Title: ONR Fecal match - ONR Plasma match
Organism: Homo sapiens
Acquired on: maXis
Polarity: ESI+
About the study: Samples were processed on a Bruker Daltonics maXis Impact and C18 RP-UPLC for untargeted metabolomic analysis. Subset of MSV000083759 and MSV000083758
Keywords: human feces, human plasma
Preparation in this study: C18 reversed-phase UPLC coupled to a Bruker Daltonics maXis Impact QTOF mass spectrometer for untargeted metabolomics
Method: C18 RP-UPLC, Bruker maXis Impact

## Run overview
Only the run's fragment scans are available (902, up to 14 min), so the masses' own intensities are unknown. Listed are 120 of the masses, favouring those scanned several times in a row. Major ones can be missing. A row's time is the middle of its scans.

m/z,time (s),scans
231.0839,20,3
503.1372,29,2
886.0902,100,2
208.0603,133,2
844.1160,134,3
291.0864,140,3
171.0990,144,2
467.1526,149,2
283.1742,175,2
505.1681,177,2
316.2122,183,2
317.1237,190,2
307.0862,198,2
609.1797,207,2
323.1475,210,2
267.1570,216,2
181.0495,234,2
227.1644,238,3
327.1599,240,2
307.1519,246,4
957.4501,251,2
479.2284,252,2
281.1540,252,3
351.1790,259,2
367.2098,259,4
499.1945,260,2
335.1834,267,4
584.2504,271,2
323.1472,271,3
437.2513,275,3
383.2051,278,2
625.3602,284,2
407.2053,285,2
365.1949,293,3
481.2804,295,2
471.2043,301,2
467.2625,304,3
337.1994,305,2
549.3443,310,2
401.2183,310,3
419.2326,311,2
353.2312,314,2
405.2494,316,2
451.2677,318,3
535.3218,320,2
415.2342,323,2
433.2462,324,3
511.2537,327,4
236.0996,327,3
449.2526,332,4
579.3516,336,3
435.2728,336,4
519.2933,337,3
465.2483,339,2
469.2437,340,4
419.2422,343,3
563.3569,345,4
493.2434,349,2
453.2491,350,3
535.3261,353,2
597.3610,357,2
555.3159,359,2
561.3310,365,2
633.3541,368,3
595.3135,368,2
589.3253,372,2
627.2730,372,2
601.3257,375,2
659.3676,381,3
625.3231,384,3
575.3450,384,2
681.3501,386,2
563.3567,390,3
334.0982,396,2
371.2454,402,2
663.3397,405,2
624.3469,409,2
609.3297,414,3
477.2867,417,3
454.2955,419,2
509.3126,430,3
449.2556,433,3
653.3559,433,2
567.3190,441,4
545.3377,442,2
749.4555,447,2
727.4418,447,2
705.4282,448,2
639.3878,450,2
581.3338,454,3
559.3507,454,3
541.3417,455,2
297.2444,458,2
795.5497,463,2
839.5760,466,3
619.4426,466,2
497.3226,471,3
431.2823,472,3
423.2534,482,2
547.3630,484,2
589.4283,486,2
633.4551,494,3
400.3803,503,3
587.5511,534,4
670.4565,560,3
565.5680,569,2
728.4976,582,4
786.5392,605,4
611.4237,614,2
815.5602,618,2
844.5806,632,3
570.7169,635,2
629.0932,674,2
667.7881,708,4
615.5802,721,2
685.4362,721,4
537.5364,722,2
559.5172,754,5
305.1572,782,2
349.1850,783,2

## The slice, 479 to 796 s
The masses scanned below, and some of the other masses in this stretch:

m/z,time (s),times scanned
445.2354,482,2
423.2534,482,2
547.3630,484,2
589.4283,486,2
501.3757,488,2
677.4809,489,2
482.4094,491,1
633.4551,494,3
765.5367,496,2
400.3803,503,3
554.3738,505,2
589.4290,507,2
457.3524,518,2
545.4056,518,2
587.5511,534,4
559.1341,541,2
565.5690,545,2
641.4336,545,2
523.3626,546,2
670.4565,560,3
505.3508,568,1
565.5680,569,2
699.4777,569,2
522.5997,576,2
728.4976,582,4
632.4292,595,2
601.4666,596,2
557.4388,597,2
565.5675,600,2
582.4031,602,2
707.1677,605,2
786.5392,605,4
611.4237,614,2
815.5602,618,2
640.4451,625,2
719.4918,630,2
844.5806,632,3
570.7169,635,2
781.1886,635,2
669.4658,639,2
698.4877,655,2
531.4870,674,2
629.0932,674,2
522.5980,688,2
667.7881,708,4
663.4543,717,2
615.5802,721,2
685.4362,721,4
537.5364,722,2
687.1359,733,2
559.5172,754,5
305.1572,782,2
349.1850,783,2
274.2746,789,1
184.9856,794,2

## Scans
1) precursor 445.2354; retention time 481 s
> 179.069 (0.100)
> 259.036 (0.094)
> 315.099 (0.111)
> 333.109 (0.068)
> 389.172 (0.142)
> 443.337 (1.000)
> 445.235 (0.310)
Tentative composition C20H39NaO7P+. Some main peaks are unassigned, so the spectrum may be mixed.

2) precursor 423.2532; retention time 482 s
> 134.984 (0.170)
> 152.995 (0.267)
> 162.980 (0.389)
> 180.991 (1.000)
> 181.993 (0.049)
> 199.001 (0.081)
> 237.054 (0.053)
Tentatively dibutyl 2-dibutoxyphosphorylbutanedioate, CCCCOC(=O)CC(C(=O)OCCCC)P(=O)(OCCCC)OCCCC (C20H39O7P, [M+H]+). A better scan would help confirm this.
Peak formulas, by exact mass: 134.984 = C3H4O4P+; 152.995 = C3H6O5P+; 162.980 = C4H4O5P+; 180.991 = C4H6O6P+; 199.001 = C4H8O7P+; 237.054 = C8H14O6P+ (loss of C12H26O)
Structure candidates for C20H39O7P [M+H]+, most likely first: dibutyl 2-dibutoxyphosphorylbutanedioate, CCCCOC(=O)CC(C(=O)OCCCC)P(=O)(OCCCC)OCCCC, p=57%; not listed, p=43%

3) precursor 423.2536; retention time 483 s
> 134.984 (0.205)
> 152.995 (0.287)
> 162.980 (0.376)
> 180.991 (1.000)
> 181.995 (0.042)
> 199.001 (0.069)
Tentatively dibutyl 2-dibutoxyphosphorylbutanedioate, CCCCOC(=O)CC(C(=O)OCCCC)P(=O)(OCCCC)OCCCC (C20H39O7P, [M+H]+). Likely class: Organic phosphonic acids and derivatives.
Peak formulas, by exact mass: 134.984 = C3H4O4P+; 152.995 = C3H6O5P+; 162.980 = C4H4O5P+; 180.991 = C4H6O6P+
Structure candidates for C20H39O7P [M+H]+, most likely first: dibutyl 2-dibutoxyphosphorylbutanedioate, CCCCOC(=O)CC(C(=O)OCCCC)P(=O)(OCCCC)OCCCC, p=64%; not listed, p=36%

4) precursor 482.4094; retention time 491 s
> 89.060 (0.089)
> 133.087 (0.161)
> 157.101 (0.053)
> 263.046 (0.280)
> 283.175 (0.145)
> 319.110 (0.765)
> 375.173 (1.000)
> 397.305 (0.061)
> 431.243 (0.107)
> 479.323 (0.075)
Low-mass fragments fit 157.101 C12H13+, 89.060 C4H9O2+. No formula scored well. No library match.

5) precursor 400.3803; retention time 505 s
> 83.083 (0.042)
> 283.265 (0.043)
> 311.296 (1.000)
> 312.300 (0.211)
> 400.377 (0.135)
Tentative composition C24H50NO3+.
Peak formulas, by exact mass: 283.265 = C18H35O2+ (loss of C6H15NO); 311.296 = C20H39O2+ (loss of C4H11NO); 400.377 = precursor
Structure candidates for C24H50NO3 [M]+, most likely first: 2-hydroxyethyl-dimethyl-(2-octadecanoyloxyethyl)azanium, CCCCCCCCCCCCCCCCCC(=O)OCC[N+](C)(C)CCO, p=45%; not listed, p=55%

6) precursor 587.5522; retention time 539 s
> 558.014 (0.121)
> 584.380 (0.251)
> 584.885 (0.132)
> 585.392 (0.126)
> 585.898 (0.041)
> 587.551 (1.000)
Tentative composition C36H72N2NaO2+. Another ion of the same compound would help confirm this.

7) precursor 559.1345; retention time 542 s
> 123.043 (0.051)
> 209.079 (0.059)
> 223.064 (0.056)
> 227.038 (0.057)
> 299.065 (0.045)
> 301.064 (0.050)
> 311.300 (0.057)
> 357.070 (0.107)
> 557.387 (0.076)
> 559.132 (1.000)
Reads as siloxane background ion. A better scan would help confirm this.

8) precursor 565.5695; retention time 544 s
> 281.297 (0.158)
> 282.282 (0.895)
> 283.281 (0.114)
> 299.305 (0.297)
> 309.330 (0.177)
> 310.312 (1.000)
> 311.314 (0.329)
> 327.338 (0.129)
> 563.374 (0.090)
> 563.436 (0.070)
Tentative composition C36H73N2O2+. This spectrum alone may not be enough to confirm it.
Peak formulas, by exact mass: 281.297 = C18H37N2+; 299.305 = C18H39N2O+; 310.312 = C20H40NO+; 327.338 = C20H43N2O+
Structure candidates for C36H72N2O2 [M+H]+, most likely first: N-[2-(hexadecanoylamino)ethyl]octadecanamide, CCCCCCCCCCCCCCCCCC(=O)NCCNC(=O)CCCCCCCCCCCCCCC, p=8%; CCCCCCCCCCCCCCCC(=O)NCCN(CC)C(=O)CCCCCCCCCCCCCCC (in silico), p=4%; not listed, p=88%

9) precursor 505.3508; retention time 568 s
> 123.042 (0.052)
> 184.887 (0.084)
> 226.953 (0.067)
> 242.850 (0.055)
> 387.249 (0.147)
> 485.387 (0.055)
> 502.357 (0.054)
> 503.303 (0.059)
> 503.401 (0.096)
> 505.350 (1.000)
Tentative composition C30H49O6+.

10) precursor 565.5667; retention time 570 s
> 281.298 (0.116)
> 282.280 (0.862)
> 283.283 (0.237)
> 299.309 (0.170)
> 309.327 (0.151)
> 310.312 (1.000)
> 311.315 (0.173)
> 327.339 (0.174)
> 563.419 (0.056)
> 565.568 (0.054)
Tentatively N-[2-(hexadecanoylamino)ethyl]octadecanamide, CCCCCCCCCCCCCCCCCC(=O)NCCNC(=O)CCCCCCCCCCCCCCC or a related isomer (C36H72N2O2, [M+H]+). Likely class: Fatty Acyls.
Peak formulas, by exact mass: 282.280 = C18H36NO+; 309.327 = C20H41N2+; 310.312 = C20H40NO+; 327.339 = C20H43N2O+; 565.568 = precursor
Structure candidates for C36H72N2O2 [M+H]+, most likely first: N-[2-(hexadecanoylamino)ethyl]octadecanamide, CCCCCCCCCCCCCCCCCC(=O)NCCNC(=O)CCCCCCCCCCCCCCC, p=43%; not listed, p=57%

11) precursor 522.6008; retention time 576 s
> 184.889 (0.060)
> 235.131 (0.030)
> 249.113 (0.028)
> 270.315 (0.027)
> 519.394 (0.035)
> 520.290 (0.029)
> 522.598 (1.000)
Tentative composition C36H76N+. A better scan would help confirm this.

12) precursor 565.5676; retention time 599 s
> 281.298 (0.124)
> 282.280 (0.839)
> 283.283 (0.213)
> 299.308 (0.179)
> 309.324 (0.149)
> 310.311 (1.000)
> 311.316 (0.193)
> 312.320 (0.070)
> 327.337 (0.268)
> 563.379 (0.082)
Tentatively N-[2-(hexadecanoylamino)ethyl]octadecanamide, CCCCCCCCCCCCCCCCCC(=O)NCCNC(=O)CCCCCCCCCCCCCCC or a related isomer (C36H72N2O2, [M+H]+). Likely class: Fatty Acyls.
Peak formulas, by exact mass: 282.280 = C18H36NO+; 309.324 = C20H41N2+; 310.311 = C20H40NO+; 327.337 = C20H43N2O+
Structure candidates for C36H72N2O2 [M+H]+, most likely first: N-[2-(hexadecanoylamino)ethyl]octadecanamide, CCCCCCCCCCCCCCCCCC(=O)NCCNC(=O)CCCCCCCCCCCCCCC, p=42%; not listed, p=58%

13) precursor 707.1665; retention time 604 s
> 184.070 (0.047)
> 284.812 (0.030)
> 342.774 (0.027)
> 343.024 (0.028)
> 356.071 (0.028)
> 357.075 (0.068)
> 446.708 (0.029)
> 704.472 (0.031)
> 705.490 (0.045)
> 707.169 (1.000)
Reads as siloxane background ion. A better scan would help confirm this.

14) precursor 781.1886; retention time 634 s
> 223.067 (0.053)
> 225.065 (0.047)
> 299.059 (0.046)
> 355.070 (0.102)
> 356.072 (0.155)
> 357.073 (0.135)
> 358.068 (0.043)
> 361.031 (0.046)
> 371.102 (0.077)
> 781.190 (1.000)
Reads as siloxane background ion. A better scan would help confirm this.

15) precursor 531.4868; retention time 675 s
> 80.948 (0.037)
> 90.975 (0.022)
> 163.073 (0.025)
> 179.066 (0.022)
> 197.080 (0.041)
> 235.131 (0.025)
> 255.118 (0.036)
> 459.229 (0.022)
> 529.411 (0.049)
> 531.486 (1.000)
The ion is C32H64N2NaO2+. Another ion of the same compound would help confirm this.

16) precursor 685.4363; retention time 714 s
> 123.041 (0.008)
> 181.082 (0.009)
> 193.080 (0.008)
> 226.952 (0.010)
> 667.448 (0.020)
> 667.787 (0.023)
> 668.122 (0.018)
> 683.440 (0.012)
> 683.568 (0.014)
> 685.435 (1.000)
The ion is C42H63NaO4P+. Another ion of the same compound would help confirm this.

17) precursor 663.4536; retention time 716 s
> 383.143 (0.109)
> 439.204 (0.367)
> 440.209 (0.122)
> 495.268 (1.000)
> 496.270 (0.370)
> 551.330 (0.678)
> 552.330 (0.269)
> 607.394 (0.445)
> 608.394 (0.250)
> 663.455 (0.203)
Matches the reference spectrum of Tris(2,4-di-tert-butylphenyl)phosphate. Formula C42H63O4P, ion [M+H]+, structure CC(C)(C)c1ccc(OP(=O)(Oc2ccc(C(C)(C)C)cc2C(C)(C)C)Oc2ccc(C(C)(C)C)cc2C(C)(C)C)c(C(C)(C)C)c1.
Peak formulas, by exact mass: 383.143 = C22H24O4P+; 439.204 = C26H32O4P+; 495.268 = C30H40O4P+ (loss of C12H24); 551.330 = C34H48O4P+ (loss of C8H16); 607.394 = C38H56O4P+ (loss of C4H8); 663.455 = precursor

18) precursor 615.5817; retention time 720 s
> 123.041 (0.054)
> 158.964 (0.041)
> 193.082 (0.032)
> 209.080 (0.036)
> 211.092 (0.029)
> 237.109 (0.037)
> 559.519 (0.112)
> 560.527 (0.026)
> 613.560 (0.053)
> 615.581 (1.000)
Tentative composition C38H76N2NaO2+. Another ion of the same compound would help confirm this.

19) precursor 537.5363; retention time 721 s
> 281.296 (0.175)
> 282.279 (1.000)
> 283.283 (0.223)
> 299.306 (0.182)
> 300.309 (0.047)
Tentatively N-[2-(hexadecanoylamino)ethyl]hexadecanamide, CCCCCCCCCCCCCCCC(=O)NCCNC(=O)CCCCCCCCCCCCCCC or a related isomer (C34H68N2O2, [M+H]+). Likely class: Fatty Acyls.
Peak formulas, by exact mass: 281.296 = C18H37N2+; 282.279 = C18H36NO+; 299.306 = C18H39N2O+

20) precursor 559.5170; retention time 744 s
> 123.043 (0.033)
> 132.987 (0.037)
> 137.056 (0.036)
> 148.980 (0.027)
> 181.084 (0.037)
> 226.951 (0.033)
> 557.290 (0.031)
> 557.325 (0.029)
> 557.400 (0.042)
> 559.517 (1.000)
The ion is C34H68N2NaO2+. Another ion of the same compound would help confirm this.

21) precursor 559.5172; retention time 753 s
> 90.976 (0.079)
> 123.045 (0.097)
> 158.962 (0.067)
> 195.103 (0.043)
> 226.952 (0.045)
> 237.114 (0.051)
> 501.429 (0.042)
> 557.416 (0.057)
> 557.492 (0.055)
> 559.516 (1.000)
The ion is C34H68N2NaO2+. Another ion of the same compound would help confirm this.

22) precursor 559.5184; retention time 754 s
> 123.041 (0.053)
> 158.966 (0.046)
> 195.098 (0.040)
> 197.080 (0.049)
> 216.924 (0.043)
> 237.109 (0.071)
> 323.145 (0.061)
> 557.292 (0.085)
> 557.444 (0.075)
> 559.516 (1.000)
The ion is C34H68N2NaO2+. Another ion of the same compound would help confirm this.

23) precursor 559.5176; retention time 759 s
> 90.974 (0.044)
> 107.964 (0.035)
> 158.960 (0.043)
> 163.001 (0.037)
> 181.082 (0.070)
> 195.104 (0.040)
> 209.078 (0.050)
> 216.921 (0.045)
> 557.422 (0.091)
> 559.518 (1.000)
Tentative composition C34H68N2NaO2+. Another ion of the same compound would help confirm this.

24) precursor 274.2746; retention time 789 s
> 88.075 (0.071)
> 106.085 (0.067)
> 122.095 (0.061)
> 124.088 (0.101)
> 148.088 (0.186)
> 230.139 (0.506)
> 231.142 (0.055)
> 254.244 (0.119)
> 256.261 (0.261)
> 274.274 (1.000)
The ion is C16H36NO2+.

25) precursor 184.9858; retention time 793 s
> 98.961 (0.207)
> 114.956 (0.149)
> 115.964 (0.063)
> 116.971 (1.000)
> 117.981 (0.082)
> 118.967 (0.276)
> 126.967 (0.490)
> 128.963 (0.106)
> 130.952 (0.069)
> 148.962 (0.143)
Reads as inorganic or metal-containing ion.

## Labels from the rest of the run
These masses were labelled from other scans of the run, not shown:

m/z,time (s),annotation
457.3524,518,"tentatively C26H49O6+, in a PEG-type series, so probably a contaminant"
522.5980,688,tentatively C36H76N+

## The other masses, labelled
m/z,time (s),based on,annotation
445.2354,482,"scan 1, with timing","probably [M+Na]+ of the molecule that gives 423.2534 (tentatively dibutyl 2-dibutoxyphosphorylbutanedioate), usually a lab contaminant"
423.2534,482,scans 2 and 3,"tentatively dibutyl 2-dibutoxyphosphorylbutanedioate, C20H39O7P [M+H]+, usually a lab contaminant"
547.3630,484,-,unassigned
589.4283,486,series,"probably an ethoxylated polymer, one of a series 44.026 Da apart in neutral mass"
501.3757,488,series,"probably an ethoxylated polymer, one of a series 44.026 Da apart in neutral mass"
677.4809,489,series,"probably an ethoxylated polymer, one of a series 44.026 Da apart in neutral mass"
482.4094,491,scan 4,unassigned
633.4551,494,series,"probably an ethoxylated polymer, one of a series 44.026 Da apart in neutral mass"
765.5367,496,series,"probably an ethoxylated polymer, one of a series 44.026 Da apart in neutral mass"
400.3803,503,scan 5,tentatively C24H50NO3+
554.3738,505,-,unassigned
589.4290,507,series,"probably an ethoxylated polymer, one of a series 44.026 Da apart in neutral mass"
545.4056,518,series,"probably an ethoxylated polymer, one of a series 44.026 Da apart in neutral mass"
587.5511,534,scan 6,tentatively C36H72N2NaO2+
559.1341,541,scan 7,probably a siloxane background ion
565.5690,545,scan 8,tentatively C36H73N2O2+
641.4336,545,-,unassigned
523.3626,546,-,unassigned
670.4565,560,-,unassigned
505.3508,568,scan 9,tentatively C30H49O6+
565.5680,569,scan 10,"tentatively N-[2-(hexadecanoylamino)ethyl]octadecanamide or an isomer, C36H72N2O2 [M+H]+, usually a lab contaminant"
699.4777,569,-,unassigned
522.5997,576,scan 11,tentatively C36H76N+
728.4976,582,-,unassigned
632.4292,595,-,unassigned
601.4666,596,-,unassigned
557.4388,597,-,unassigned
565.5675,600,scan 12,"tentatively N-[2-(hexadecanoylamino)ethyl]octadecanamide or an isomer, C36H72N2O2 [M+H]+, usually a lab contaminant"
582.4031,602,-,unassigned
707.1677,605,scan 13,probably a siloxane background ion
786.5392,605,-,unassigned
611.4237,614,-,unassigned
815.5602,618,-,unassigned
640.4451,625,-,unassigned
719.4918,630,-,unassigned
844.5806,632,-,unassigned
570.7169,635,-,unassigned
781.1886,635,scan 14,probably a siloxane background ion
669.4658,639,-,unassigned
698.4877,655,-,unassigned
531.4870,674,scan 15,probably C32H64N2NaO2+
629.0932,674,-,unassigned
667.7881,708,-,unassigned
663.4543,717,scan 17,"putatively Tris(2,4-di-tert-butylphenyl)phosphate, C42H63O4P [M+H]+, usually a lab contaminant"
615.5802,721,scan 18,tentatively C38H76N2NaO2+
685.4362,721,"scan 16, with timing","probably [M+Na]+ of the molecule that gives 663.4543 (putatively Tris(2,4-di-tert-butylphenyl)phosphate), usually a lab contaminant"
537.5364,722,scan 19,"tentatively N-[2-(hexadecanoylamino)ethyl]hexadecanamide or an isomer, C34H68N2O2 [M+H]+, usually a lab contaminant"
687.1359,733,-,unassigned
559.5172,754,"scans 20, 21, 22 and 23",probably C34H68N2NaO2+
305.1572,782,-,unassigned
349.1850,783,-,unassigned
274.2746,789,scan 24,probably C16H36NO2+
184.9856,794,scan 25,probably an inorganic or metal-containing ion

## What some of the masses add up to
- At 482 s, 2 masses probably come from one molecule, tentatively dibutyl 2-dibutoxyphosphorylbutanedioate (C20H39O7P), usually a lab contaminant: 423.2534 [M+H]+ and 445.2354 [M+Na]+.
- At 717 s, 2 masses probably come from one molecule, putatively Tris(2,4-di-tert-butylphenyl)phosphate (C42H63O4P), usually a lab contaminant: 663.4543 [M+H]+ and 685.4362 [M+Na]+.